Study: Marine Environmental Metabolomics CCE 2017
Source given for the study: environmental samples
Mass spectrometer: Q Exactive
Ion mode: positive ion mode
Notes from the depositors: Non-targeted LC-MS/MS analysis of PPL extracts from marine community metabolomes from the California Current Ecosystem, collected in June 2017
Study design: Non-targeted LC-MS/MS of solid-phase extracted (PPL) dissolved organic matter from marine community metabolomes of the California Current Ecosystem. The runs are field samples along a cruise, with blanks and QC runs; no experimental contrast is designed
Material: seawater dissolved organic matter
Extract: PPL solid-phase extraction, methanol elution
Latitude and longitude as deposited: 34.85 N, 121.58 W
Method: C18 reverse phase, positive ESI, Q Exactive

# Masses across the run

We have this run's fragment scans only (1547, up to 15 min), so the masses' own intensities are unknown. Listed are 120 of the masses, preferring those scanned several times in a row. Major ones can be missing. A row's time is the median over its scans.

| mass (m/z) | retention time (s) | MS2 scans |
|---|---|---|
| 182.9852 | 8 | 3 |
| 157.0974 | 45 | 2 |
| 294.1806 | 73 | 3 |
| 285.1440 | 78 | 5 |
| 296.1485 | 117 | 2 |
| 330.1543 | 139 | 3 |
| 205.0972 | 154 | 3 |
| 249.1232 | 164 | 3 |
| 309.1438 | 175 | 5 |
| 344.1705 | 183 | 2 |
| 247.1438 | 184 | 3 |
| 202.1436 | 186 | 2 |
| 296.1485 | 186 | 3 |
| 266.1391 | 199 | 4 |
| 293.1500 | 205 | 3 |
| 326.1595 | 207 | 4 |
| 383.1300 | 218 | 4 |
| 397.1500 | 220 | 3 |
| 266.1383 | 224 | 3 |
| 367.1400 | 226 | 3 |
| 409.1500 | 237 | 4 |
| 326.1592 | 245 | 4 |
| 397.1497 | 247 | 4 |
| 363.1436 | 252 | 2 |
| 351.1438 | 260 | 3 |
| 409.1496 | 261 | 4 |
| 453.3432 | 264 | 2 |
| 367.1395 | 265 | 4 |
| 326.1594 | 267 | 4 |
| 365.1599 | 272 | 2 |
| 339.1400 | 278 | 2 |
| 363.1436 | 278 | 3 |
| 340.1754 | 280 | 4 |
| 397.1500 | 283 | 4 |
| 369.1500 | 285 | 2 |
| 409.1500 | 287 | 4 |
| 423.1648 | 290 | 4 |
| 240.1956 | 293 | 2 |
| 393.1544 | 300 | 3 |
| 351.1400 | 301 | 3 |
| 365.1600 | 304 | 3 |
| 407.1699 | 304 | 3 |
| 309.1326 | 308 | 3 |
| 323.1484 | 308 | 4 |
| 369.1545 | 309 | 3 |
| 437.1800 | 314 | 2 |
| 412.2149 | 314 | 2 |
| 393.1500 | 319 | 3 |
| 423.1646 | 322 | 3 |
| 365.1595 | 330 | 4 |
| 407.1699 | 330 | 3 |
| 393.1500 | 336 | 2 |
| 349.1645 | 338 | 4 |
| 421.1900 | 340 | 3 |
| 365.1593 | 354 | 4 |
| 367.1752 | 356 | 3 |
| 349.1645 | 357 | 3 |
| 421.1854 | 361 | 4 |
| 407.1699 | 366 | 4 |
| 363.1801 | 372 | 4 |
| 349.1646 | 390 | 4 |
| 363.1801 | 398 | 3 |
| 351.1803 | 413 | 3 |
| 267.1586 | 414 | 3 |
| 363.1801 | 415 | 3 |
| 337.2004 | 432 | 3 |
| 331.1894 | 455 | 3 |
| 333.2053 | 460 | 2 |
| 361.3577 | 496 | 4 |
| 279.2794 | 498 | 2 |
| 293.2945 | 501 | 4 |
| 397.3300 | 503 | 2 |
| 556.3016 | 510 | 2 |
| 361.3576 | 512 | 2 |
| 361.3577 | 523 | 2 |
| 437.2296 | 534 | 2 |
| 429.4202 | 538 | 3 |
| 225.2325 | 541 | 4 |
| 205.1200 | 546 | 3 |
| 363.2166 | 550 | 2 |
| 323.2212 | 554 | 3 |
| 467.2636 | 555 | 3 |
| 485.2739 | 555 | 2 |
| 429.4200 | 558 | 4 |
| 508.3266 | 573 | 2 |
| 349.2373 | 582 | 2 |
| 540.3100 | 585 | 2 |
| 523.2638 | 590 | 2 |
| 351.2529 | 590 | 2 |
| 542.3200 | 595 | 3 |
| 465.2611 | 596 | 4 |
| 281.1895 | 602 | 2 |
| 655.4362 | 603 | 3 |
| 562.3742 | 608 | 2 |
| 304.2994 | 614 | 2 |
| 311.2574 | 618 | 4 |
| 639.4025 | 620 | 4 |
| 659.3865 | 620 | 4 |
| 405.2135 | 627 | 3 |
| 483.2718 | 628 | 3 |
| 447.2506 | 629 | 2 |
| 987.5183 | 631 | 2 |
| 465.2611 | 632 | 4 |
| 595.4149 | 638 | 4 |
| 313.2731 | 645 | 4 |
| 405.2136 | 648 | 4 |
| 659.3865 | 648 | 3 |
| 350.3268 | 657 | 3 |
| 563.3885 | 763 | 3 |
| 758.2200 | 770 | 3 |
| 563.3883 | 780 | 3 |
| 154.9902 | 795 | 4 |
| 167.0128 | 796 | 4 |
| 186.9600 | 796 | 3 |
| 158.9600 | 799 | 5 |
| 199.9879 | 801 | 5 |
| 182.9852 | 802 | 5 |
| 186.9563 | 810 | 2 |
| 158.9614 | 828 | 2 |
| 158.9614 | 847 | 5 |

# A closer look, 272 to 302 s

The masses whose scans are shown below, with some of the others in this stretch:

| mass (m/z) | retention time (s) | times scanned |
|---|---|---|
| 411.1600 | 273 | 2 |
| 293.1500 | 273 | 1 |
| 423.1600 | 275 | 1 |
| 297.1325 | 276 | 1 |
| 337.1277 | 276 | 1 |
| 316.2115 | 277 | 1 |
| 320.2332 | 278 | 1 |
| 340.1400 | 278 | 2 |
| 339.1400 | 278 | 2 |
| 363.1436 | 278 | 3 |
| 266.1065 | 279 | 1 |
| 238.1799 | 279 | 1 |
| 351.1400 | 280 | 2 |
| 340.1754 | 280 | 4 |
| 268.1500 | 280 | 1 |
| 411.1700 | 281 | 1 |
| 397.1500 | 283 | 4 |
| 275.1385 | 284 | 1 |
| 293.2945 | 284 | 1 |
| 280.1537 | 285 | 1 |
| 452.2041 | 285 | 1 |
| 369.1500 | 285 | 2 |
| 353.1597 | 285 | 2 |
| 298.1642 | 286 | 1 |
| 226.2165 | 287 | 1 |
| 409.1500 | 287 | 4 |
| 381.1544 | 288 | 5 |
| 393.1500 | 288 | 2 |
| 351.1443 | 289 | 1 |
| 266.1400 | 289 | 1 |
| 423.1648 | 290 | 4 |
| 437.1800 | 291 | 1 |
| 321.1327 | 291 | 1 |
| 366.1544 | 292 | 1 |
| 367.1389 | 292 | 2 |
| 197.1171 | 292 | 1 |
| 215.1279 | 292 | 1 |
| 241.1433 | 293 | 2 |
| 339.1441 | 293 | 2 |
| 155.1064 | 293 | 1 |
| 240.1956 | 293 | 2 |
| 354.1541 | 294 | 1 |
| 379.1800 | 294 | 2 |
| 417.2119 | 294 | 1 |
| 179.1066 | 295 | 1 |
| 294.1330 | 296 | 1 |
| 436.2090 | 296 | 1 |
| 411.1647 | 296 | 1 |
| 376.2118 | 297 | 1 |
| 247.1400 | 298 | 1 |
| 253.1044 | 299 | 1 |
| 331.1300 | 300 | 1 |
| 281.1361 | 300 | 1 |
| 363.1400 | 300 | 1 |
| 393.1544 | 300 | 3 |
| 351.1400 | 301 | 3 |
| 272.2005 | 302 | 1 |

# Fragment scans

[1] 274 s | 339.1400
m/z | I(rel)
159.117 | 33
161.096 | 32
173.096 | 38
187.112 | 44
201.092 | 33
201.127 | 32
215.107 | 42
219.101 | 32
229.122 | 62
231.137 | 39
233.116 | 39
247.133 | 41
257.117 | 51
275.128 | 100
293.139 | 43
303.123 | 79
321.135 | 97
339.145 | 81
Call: Probably not a sample metabolite as such: calcium adduct ion, CaC17H28O2Cl+.

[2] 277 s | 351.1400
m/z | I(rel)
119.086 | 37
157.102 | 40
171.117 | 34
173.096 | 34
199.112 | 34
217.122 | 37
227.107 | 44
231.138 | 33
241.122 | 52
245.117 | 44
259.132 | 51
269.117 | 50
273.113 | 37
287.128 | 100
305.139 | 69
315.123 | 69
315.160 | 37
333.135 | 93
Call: Fragments with one fitting formula: 171.117 C13H15+, 157.102 C12H13+, 119.086 C9H11+.

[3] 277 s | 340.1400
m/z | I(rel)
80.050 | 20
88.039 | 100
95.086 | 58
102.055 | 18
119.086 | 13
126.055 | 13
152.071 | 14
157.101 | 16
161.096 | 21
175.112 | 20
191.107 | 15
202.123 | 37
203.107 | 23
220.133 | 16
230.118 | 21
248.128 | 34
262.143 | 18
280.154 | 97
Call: Composition C16H22NO7+; not identified further.
Assigned peaks:
  262.143 C15H20NO3+ (loss of CH2O4)
  248.128 C14H18NO3+ (loss of C2H4O4)
  230.118 C14H16NO2+
  220.133 C13H18NO2+
  203.107 C13H15O2+
  202.123 C13H16NO+
  191.107 C12H15O2+
  175.112 C12H15O+
  161.096 C11H13O+
  157.101 C12H13+
  152.071 C8H10NO2+
  126.055 C6H8NO2+
  119.086 C9H11+
  102.055 C4H8NO2+
  95.086 C7H11+
  88.039 C3H6NO2+
  80.050 C5H6N+

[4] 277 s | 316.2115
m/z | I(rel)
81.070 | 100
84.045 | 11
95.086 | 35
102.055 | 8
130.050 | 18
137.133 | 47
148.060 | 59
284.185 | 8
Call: Likely formula C16H29NO5 ([M+H]+, ion C16H30NO5+). Class: Carboxylic acids and derivatives.
Assigned peaks:
  284.185 C15H26NO4+ (loss of CH4O)
  148.060 C5H10NO4+
  137.133 C10H17+
  130.050 C5H8NO3+
  102.055 C4H8NO2+
  95.086 C7H11+
  84.045 C4H6NO+
  81.070 C6H9+
Chance of each structure for C16H29NO5 [M+H]+:
  COC(C)(C)CCCC(C)=CCNC(CCC(=O)O)C(=O)O (in silico) 0.15
  none of these 0.85

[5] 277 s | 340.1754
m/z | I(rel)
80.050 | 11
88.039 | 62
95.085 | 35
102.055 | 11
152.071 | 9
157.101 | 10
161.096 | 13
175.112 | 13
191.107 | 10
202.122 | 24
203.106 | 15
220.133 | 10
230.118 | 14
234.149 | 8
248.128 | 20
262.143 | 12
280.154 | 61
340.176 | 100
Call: Likely formula C17H25NO6 ([M+H]+, ion C17H26NO6+).
Assigned peaks:
  340.176 C17H26NO6+ precursor
  280.154 C15H22NO4+ (loss of C2H4O2)
  262.143 C15H20NO3+ (loss of C2H6O3)
  248.128 C14H18NO3+ (loss of C3H8O3)
  234.149 C14H20NO2+
  230.118 C14H16NO2+
  220.133 C13H18NO2+
  203.106 C13H15O2+
  202.122 C13H16NO+
  191.107 C12H15O2+
  175.112 C12H15O+
  161.096 C11H13O+
  157.101 C12H13+
  152.071 C8H10NO2+
  102.055 C4H8NO2+
  95.085 C7H11+
  88.039 C3H6NO2+
  80.050 C5H6N+

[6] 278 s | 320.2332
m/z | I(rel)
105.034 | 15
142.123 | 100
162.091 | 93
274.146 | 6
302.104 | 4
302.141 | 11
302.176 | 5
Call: Ranked ion formulas (unconfirmed): C18H30N3O2+ 0.79. If right, neutral C18H29N3O2, [M+H]+. If C18H30N3O2+: assigned product ions: 162.091 C10H12NO+, 142.123 C8H16NO+, 105.034 C7H5O+.

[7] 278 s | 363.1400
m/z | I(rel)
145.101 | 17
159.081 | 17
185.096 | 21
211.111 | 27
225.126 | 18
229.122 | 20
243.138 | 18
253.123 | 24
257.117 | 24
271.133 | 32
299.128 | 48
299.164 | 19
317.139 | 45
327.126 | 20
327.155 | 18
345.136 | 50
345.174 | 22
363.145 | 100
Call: Unassigned.

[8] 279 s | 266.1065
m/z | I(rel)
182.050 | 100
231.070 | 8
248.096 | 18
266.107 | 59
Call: [M+H]+ of C11H15N5OS, probably CSc1nc(NCC=C(C)CO)c2[nH]cnc2n1.
Assigned peaks:
  266.107 C11H16N5OS+ precursor
  248.096 C11H14N5S+ (loss of H2O)
  231.070 C11H11N4S+ (loss of H2O + NH3)
  182.050 C6H8N5S+ from *Nc1nc(SC)nc2nc[nH]c12
Chance of each structure for C11H15N5OS [M+H]+:
  CSc1nc(NCC=C(C)CO)c2[nH]cnc2n1 0.80
  none of these 0.20

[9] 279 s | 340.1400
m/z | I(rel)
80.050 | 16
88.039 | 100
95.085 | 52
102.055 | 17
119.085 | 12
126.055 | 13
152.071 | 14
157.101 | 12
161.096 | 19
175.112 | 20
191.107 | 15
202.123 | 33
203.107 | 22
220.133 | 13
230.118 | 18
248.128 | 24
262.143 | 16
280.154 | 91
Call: Composition C16H22NO7+; not identified further.
Assigned peaks:
  262.143 C15H20NO3+ (loss of CH2O4)
  248.128 C14H18NO3+ (loss of C2H4O4)
  230.118 C14H16NO2+
  220.133 C13H18NO2+
  203.107 C13H15O2+
  202.123 C13H16NO+
  191.107 C12H15O2+
  175.112 C12H15O+
  161.096 C11H13O+
  157.101 C12H13+
  152.071 C8H10NO2+
  126.055 C6H8NO2+
  119.085 C9H11+
  102.055 C4H8NO2+
  95.085 C7H11+
  88.039 C3H6NO2+
  80.050 C5H6N+

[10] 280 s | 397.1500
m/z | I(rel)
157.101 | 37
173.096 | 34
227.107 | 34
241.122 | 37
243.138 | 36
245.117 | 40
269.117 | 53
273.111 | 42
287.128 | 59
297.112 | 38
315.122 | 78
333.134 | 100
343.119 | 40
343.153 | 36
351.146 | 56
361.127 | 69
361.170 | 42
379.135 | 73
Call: Likely formula C19H24O9 ([M+H]+, ion C19H25O9+).
Assigned peaks:
  361.127 C19H21O7+ (loss of 2 H2O)
  351.146 C18H23O7+ (loss of CH2O2)
  343.119 C19H19O6+ (loss of 3 H2O)
  333.134 C18H21O6+ (loss of CH2O2 + H2O)
  315.122 C18H19O5+
  297.112 C18H17O4+
  287.128 C17H19O4+
  273.111 C16H17O4+
  269.117 C17H17O3+
  245.117 C15H17O3+
  243.138 C16H19O2+
  241.122 C16H17O2+
  227.107 C15H15O2+
  173.096 C12H13O+
  157.101 C12H13+

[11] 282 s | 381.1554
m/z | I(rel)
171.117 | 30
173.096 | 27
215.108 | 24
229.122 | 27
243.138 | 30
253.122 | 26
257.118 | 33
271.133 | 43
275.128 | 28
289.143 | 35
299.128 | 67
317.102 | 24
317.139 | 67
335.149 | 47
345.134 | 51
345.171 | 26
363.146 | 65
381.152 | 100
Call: Likely formula C19H24O8 ([M+H]+, ion C19H25O8+).
Assigned peaks:
  381.152 C19H25O8+ precursor
  345.134 C19H21O6+ (loss of 2 H2O)
  335.149 C18H23O6+ (loss of CH2O2)
  317.139 C18H21O5+ (loss of CH2O2 + H2O)
  317.102 C17H17O6+
  299.128 C18H19O4+
  289.143 C17H21O4+ (loss of C2H4O4)
  275.128 C16H19O4+
  271.133 C17H19O3+
  257.118 C16H17O3+
  253.122 C17H17O2+
  243.138 C16H19O2+
  229.122 C15H17O2+
  215.108 C14H15O2+
  173.096 C12H13O+
  171.117 C13H15+

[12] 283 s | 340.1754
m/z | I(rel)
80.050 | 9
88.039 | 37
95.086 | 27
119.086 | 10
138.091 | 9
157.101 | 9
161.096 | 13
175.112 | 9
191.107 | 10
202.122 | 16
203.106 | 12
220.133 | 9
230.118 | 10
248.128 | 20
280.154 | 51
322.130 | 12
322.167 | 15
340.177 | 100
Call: Likely formula C17H25NO6 ([M+H]+, ion C17H26NO6+). Class: Carboxylic acids and derivatives.
Assigned peaks:
  340.177 C17H26NO6+ precursor
  280.154 C15H22NO4+ (loss of C2H4O2)
  248.128 C14H18NO3+ (loss of C3H8O3)
  230.118 C14H16NO2+
  220.133 C13H18NO2+
  203.106 C13H15O2+
  202.122 C13H16NO+
  191.107 C12H15O2+
  175.112 C12H15O+
  161.096 C11H13O+
  157.101 C12H13+
  138.091 C8H12NO+
  119.086 C9H11+
  95.086 C7H11+
  88.039 C3H6NO2+
  80.050 C5H6N+

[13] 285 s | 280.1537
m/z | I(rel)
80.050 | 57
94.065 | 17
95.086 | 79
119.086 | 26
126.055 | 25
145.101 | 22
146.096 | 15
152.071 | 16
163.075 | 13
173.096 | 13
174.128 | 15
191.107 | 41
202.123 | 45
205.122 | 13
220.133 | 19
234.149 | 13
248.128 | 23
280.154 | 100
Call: Composition C15H22NO4+; not identified further. Possibly formed in the source.
Assigned peaks:
  280.154 C15H22NO4+ precursor
  248.128 C14H18NO3+ (loss of CH4O)
  234.149 C14H20NO2+ (loss of CH2O2)
  220.133 C13H18NO2+ (loss of C2H4O2)
  205.122 C13H17O2+ (loss of C2H5NO2)
  202.123 C13H16NO+ (loss of C2H6O3)
  191.107 C12H15O2+ (loss of C3H7NO2)
  174.128 C12H16N+
  173.096 C12H13O+
  163.075 C10H11O2+
  152.071 C8H10NO2+
  146.096 C10H12N+
  126.055 C6H8NO2+
  119.086 C9H11+
  95.086 C7H11+
  94.065 C6H8N+
  80.050 C5H6N+

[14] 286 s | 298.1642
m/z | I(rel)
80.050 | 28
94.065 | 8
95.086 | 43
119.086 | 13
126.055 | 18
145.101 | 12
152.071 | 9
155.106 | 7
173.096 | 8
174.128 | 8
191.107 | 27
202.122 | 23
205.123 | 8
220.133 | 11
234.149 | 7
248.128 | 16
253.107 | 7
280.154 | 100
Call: Likely formula C15H23NO5 ([M+H]+, ion C15H24NO5+).
Assigned peaks:
  280.154 C15H22NO4+ (loss of H2O)
  253.107 C13H17O5+ (loss of C2H7N)
  248.128 C14H18NO3+
  234.149 C14H20NO2+ (loss of CH2O2 + H2O)
  220.133 C13H18NO2+ (loss of C2H6O3)
  205.123 C13H17O2+ (loss of C2H7NO3)
  202.122 C13H16NO+
  191.107 C12H15O2+
  174.128 C12H16N+
  173.096 C12H13O+
  155.106 C9H15O2+
  152.071 C8H10NO2+
  126.055 C6H8NO2+
  119.086 C9H11+
  95.086 C7H11+
  94.065 C6H8N+
  80.050 C5H6N+

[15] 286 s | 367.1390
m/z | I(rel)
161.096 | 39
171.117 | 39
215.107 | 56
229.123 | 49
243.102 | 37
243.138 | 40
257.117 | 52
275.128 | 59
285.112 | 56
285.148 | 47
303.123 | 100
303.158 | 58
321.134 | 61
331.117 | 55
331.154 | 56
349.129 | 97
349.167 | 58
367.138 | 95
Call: Composition C18H23O8+; not identified further.
Assigned peaks:
  367.138 C18H23O8+ precursor
  349.129 C18H21O7+ (loss of H2O)
  331.117 C18H19O6+ (loss of 2 H2O)
  321.134 C17H21O6+ (loss of CH2O2)
  303.123 C17H19O5+ (loss of CH2O2 + H2O)
  285.112 C17H17O4+
  275.128 C16H19O4+ (loss of C2H4O4)
  257.117 C16H17O3+
  243.138 C16H19O2+
  243.102 C15H15O3+
  229.123 C15H17O2+
  215.107 C14H15O2+
  171.117 C13H15+
  161.096 C11H13O+

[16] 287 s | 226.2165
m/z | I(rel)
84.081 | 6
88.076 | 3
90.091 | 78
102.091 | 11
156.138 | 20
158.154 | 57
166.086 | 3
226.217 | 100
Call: Composition C14H28NO+; not identified further.
Assigned peaks:
  226.217 C14H28NO+ precursor
  158.154 C9H20NO+ (loss of C5H8)
  156.138 C9H18NO+ (loss of C5H10)
  102.091 C5H12NO+
  90.091 C4H12NO+
  88.076 C4H10NO+
  84.081 C5H10N+

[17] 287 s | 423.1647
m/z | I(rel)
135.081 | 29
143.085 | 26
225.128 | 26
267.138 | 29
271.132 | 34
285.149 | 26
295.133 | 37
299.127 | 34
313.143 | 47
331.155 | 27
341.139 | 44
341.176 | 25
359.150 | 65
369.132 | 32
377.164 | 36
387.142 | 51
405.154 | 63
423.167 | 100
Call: Likely formula C21H26O9 ([M+H]+, ion C21H27O9+).
Assigned peaks:
  423.167 C21H27O9+ precursor
  405.154 C21H25O8+ (loss of H2O)
  369.132 C21H21O6+ (loss of 3 H2O)
  359.150 C20H23O6+ (loss of CH2O2 + H2O)
  341.139 C20H21O5+
  331.155 C19H23O5+ (loss of C2H4O4)
  313.143 C19H21O4+
  299.127 C18H19O4+
  295.133 C19H19O3+
  285.149 C18H21O3+
  271.132 C17H19O3+
  267.138 C18H19O2+
  225.128 C16H17O+
  143.085 C11H11+
  135.081 C9H11O+

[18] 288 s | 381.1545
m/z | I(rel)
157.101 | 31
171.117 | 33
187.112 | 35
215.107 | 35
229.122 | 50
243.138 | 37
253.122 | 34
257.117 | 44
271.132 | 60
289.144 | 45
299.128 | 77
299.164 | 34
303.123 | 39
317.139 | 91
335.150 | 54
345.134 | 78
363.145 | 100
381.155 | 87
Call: Likely formula C19H24O8 ([M+H]+, ion C19H25O8+).
Assigned peaks:
  381.155 C19H25O8+ precursor
  363.145 C19H23O7+ (loss of H2O)
  345.134 C19H21O6+ (loss of 2 H2O)
  335.150 C18H23O6+ (loss of CH2O2)
  317.139 C18H21O5+ (loss of CH2O2 + H2O)
  303.123 C17H19O5+ (loss of C2H6O3)
  299.128 C18H19O4+
  289.144 C17H21O4+ (loss of C2H4O4)
  271.132 C17H19O3+
  257.117 C16H17O3+
  253.122 C17H17O2+
  243.138 C16H19O2+
  229.122 C15H17O2+
  215.107 C14H15O2+
  187.112 C13H15O+
  171.117 C13H15+
  157.101 C12H13+

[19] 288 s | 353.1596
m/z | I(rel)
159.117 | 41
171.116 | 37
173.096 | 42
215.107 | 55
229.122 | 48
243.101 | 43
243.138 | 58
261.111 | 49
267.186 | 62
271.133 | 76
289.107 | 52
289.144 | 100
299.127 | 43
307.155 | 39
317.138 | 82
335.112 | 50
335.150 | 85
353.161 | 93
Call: Likely formula C18H24O7 ([M+H]+, ion C18H25O7+).
Assigned peaks:
  353.161 C18H25O7+ precursor
  335.150 C18H23O6+ (loss of H2O)
  317.138 C18H21O5+ (loss of 2 H2O)
  307.155 C17H23O5+ (loss of CH2O2)
  299.127 C18H19O4+ (loss of 3 H2O)
  289.144 C17H21O4+ (loss of CH2O2 + H2O)
  289.107 C16H17O5+
  271.133 C17H19O3+
  261.111 C15H17O4+ (loss of C3H8O3)
  243.138 C16H19O2+
  243.101 C15H15O3+
  229.122 C15H17O2+
  215.107 C14H15O2+
  173.096 C12H13O+
  171.116 C13H15+
  159.117 C12H15+
Chance of each structure for C18H24O7 [M+H]+:
  CC(O)C1OC(=O)CC2C1CC1OC(=O)C3(C)C(O)C4OC4C2(C)C13 (in silico) 0.09
  CC(O)C1OC(=O)CC2C3(C)C(O)CCC4(C)C(=O)OC(C43)C3OC132 (in silico) 0.03
  none of these 0.88

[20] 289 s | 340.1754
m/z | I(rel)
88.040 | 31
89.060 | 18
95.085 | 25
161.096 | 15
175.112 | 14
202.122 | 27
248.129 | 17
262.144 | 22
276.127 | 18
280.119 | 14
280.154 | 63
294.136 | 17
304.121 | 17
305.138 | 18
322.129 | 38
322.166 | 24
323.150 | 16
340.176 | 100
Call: Composition C17H26NO6+; not identified further.
Assigned peaks:
  340.176 C17H26NO6+ precursor
  323.150 C17H23O6+ (loss of NH3)
  322.166 C17H24NO5+ (loss of H2O)
  305.138 C17H21O5+ (loss of H2O + NH3)
  280.154 C15H22NO4+ (loss of C2H4O2)
  280.119 C14H18NO5+ (loss of C3H8O)
  262.144 C15H20NO3+ (loss of C2H6O3)
  202.122 C13H16NO+
  175.112 C12H15O+
  161.096 C11H13O+
  95.085 C7H11+
  89.060 C4H9O2+
  88.040 C3H6NO2+

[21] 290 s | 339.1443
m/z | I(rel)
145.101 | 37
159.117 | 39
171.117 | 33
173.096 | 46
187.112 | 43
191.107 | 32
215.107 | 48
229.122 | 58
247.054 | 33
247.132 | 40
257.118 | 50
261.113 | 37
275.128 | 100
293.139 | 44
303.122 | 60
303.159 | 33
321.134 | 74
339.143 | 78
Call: Likely formula C17H22O7 ([M+H]+, ion C17H23O7+).
Assigned peaks:
  339.143 C17H23O7+ precursor
  321.134 C17H21O6+ (loss of H2O)
  303.122 C17H19O5+ (loss of 2 H2O)
  293.139 C16H21O5+ (loss of CH2O2)
  275.128 C16H19O4+ (loss of CH2O2 + H2O)
  261.113 C15H17O4+ (loss of C2H6O3)
  257.118 C16H17O3+
  247.132 C15H19O3+ (loss of C2H4O4)
  229.122 C15H17O2+
  215.107 C14H15O2+
  191.107 C12H15O2+
  187.112 C13H15O+
  173.096 C12H13O+
  171.117 C13H15+
  159.117 C12H15+

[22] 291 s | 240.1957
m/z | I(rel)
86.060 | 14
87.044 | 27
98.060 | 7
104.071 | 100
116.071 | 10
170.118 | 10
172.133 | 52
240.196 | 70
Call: Likely formula C14H25NO2 ([M+H]+, ion C14H26NO2+).
Assigned peaks:
  240.196 C14H26NO2+ precursor
  172.133 C9H18NO2+ (loss of C5H8)
  170.118 C9H16NO2+ (loss of C5H10)
  116.071 C5H10NO2+
  104.071 C4H10NO2+
  98.060 C5H8NO+
  87.044 C4H7O2+
  86.060 C4H8NO+
Chance of each structure for C14H25NO2 [M+H]+:
  CC(C)=CCN(CC=C(C)C)CCCC(=O)O (in silico) 0.11
  none of these 0.89

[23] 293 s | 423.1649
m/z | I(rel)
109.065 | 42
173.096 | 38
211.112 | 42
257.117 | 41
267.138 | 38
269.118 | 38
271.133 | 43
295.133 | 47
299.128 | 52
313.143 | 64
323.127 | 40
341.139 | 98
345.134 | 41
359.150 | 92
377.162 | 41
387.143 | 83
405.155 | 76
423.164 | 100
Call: Likely formula C21H26O9 ([M+H]+, ion C21H27O9+).
Assigned peaks:
  423.164 C21H27O9+ precursor
  405.155 C21H25O8+ (loss of H2O)
  387.143 C21H23O7+ (loss of 2 H2O)
  359.150 C20H23O6+ (loss of CH2O2 + H2O)
  345.134 C19H21O6+ (loss of C2H6O3)
  341.139 C20H21O5+
  323.127 C20H19O4+
  313.143 C19H21O4+
  299.128 C18H19O4+
  295.133 C19H19O3+
  271.133 C17H19O3+
  269.118 C17H17O3+
  267.138 C18H19O2+
  257.117 C16H17O3+
  211.112 C15H15O+
  173.096 C12H13O+
  109.065 C7H9O+

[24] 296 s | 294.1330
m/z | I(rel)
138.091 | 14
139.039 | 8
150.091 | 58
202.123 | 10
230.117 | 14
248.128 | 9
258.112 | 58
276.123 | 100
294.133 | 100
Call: Likely formula C15H19NO5 ([M+H]+, ion C15H20NO5+).
Assigned peaks:
  294.133 C15H20NO5+ precursor
  276.123 C15H18NO4+ (loss of H2O)
  258.112 C15H16NO3+ (loss of 2 H2O)
  248.128 C14H18NO3+ (loss of CH2O2)
  230.117 C14H16NO2+ (loss of CH2O2 + H2O)
  202.123 C13H16NO+ (loss of C2H4O4)
  150.091 C9H12NO+
  139.039 C7H7O3+
  138.091 C8H12NO+

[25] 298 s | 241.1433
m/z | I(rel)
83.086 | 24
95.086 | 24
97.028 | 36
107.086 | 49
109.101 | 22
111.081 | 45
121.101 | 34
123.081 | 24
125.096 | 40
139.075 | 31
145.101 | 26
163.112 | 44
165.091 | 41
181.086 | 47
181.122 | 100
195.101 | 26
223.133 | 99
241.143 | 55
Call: Likely formula C13H20O4 ([M+H]+, ion C13H21O4+).
Assigned peaks:
  241.143 C13H21O4+ precursor
  223.133 C13H19O3+ (loss of H2O)
  195.101 C11H15O3+ (loss of C2H6O)
  181.122 C11H17O2+ (loss of C2H4O2)
  181.086 C10H13O3+ (loss of C3H8O)
  165.091 C10H13O2+ (loss of C3H8O2)
  163.112 C11H15O+ (loss of C2H6O3)
  139.075 C8H11O2+
  125.096 C8H13O+
  123.081 C8H11O+
  121.101 C9H13+
  111.081 C7H11O+
  109.101 C8H13+
  107.086 C8H11+
  97.028 C5H5O2+
  95.086 C7H11+
  83.086 C6H11+

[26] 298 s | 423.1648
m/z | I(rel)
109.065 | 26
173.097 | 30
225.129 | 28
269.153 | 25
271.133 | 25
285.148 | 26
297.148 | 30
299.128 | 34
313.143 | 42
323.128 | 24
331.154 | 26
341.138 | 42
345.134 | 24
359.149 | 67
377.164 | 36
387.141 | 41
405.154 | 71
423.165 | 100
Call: Likely formula C21H26O9 ([M+H]+, ion C21H27O9+).
Assigned peaks:
  423.165 C21H27O9+ precursor
  405.154 C21H25O8+ (loss of H2O)
  359.149 C20H23O6+ (loss of CH2O2 + H2O)
  345.134 C19H21O6+ (loss of C2H6O3)
  341.138 C20H21O5+
  331.154 C19H23O5+ (loss of C2H4O4)
  323.128 C20H19O4+
  313.143 C19H21O4+
  299.128 C18H19O4+
  297.148 C19H21O3+
  285.148 C18H21O3+
  271.133 C17H19O3+
  269.153 C18H21O2+
  225.129 C16H17O+
  173.097 C12H13O+
  109.065 C7H9O+

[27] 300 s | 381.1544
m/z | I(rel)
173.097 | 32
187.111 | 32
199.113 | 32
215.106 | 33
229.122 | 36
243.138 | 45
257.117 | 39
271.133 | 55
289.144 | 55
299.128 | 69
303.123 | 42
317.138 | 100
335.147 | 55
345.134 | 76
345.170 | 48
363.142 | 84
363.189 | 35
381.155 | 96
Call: Likely formula C19H24O8 ([M+H]+, ion C19H25O8+).
Assigned peaks:
  381.155 C19H25O8+ precursor
  345.134 C19H21O6+ (loss of 2 H2O)
  335.147 C18H23O6+ (loss of CH2O2)
  317.138 C18H21O5+ (loss of CH2O2 + H2O)
  303.123 C17H19O5+ (loss of C2H6O3)
  299.128 C18H19O4+
  289.144 C17H21O4+ (loss of C2H4O4)
  271.133 C17H19O3+
  257.117 C16H17O3+
  243.138 C16H19O2+
  229.122 C15H17O2+
  215.106 C14H15O2+
  199.113 C14H15O+
  187.111 C13H15O+
  173.097 C12H13O+

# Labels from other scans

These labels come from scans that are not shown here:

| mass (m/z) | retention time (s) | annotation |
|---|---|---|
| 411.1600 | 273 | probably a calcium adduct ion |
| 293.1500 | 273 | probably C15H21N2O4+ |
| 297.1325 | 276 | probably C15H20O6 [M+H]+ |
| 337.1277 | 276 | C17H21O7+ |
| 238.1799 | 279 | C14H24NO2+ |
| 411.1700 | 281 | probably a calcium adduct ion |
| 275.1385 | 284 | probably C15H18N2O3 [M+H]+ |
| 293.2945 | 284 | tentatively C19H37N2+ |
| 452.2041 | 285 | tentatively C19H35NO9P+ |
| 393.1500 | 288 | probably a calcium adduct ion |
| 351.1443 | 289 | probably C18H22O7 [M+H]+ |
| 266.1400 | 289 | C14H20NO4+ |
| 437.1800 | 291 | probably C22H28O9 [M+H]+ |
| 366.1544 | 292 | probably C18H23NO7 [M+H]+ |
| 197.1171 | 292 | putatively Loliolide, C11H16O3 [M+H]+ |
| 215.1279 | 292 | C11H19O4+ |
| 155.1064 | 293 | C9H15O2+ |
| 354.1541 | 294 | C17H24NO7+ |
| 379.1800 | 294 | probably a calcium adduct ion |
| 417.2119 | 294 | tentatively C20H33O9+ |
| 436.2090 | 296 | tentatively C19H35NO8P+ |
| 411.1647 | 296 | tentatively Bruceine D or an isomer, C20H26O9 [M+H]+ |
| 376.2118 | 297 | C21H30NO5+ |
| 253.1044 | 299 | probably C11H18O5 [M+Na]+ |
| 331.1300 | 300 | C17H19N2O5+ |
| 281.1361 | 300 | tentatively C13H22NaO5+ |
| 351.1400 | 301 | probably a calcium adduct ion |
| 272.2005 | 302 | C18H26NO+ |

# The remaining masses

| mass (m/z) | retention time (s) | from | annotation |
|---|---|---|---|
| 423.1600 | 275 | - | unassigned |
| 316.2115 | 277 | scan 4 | probably C16H29NO5 [M+H]+ |
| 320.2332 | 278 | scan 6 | unassigned |
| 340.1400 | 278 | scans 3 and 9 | C16H22NO7+ |
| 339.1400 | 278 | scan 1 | probably a calcium adduct ion |
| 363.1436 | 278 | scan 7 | unassigned |
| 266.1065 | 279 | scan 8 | likely CSc1nc(NCC=C(C)CO)c2[nH]cnc2n1, C11H15N5OS [M+H]+ |
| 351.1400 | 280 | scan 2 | unassigned |
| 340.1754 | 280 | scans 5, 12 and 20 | probably C17H25NO6 [M+H]+ |
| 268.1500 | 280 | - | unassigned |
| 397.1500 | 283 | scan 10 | probably C19H24O9 [M+H]+ |
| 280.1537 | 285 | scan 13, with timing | probably [M+H-H2O]+ of the molecule that gives 298.1642 (C15H23NO5) |
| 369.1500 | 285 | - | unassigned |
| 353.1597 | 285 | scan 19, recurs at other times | probably C18H24O7 [M+H]+ (perhaps background, or a peak's tail) |
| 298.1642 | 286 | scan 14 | probably C15H23NO5 [M+H]+ |
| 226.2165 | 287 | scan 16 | C14H28NO+ |
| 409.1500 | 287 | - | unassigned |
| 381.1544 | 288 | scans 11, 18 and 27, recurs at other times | probably C19H24O8 [M+H]+ (perhaps background, or a peak's tail) |
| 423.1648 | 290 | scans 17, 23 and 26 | probably C21H26O9 [M+H]+ |
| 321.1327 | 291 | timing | probably [M+H-H2O]+ of the molecule that gives 339.1441 (C17H22O7) |
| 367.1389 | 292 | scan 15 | C18H23O8+ |
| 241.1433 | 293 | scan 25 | probably C13H20O4 [M+H]+ |
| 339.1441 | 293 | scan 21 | probably C17H22O7 [M+H]+ |
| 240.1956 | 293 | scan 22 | probably C14H25NO2 [M+H]+ |
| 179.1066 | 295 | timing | probably [M+H-H2O]+ of the molecule that gives 197.1171 (putatively Loliolide) |
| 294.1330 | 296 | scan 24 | probably C15H19NO5 [M+H]+ |
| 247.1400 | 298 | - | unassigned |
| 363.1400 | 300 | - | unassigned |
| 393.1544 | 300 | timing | probably [M+H-H2O]+ of the molecule that gives 411.1647 (tentatively Bruceine D or an isomer) |

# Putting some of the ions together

- At 286 s, 2 masses probably come from one molecule, C15H23NO5: 298.1642 [M+H]+ and 280.1537 [M+H-H2O]+.
- At 292 s, 2 masses probably come from one molecule, putatively Loliolide (C11H16O3): 197.1171 [M+H]+ and 179.1066 [M+H-H2O]+.
- At 293 s, 2 masses probably come from one molecule, C17H22O7: 339.1441 [M+H]+ and 321.1327 [M+H-H2O]+.
- At 296 s, 2 masses probably come from one molecule, tentatively Bruceine D or an isomer (C20H26O9): 411.1647 [M+H]+ and 393.1544 [M+H-H2O]+.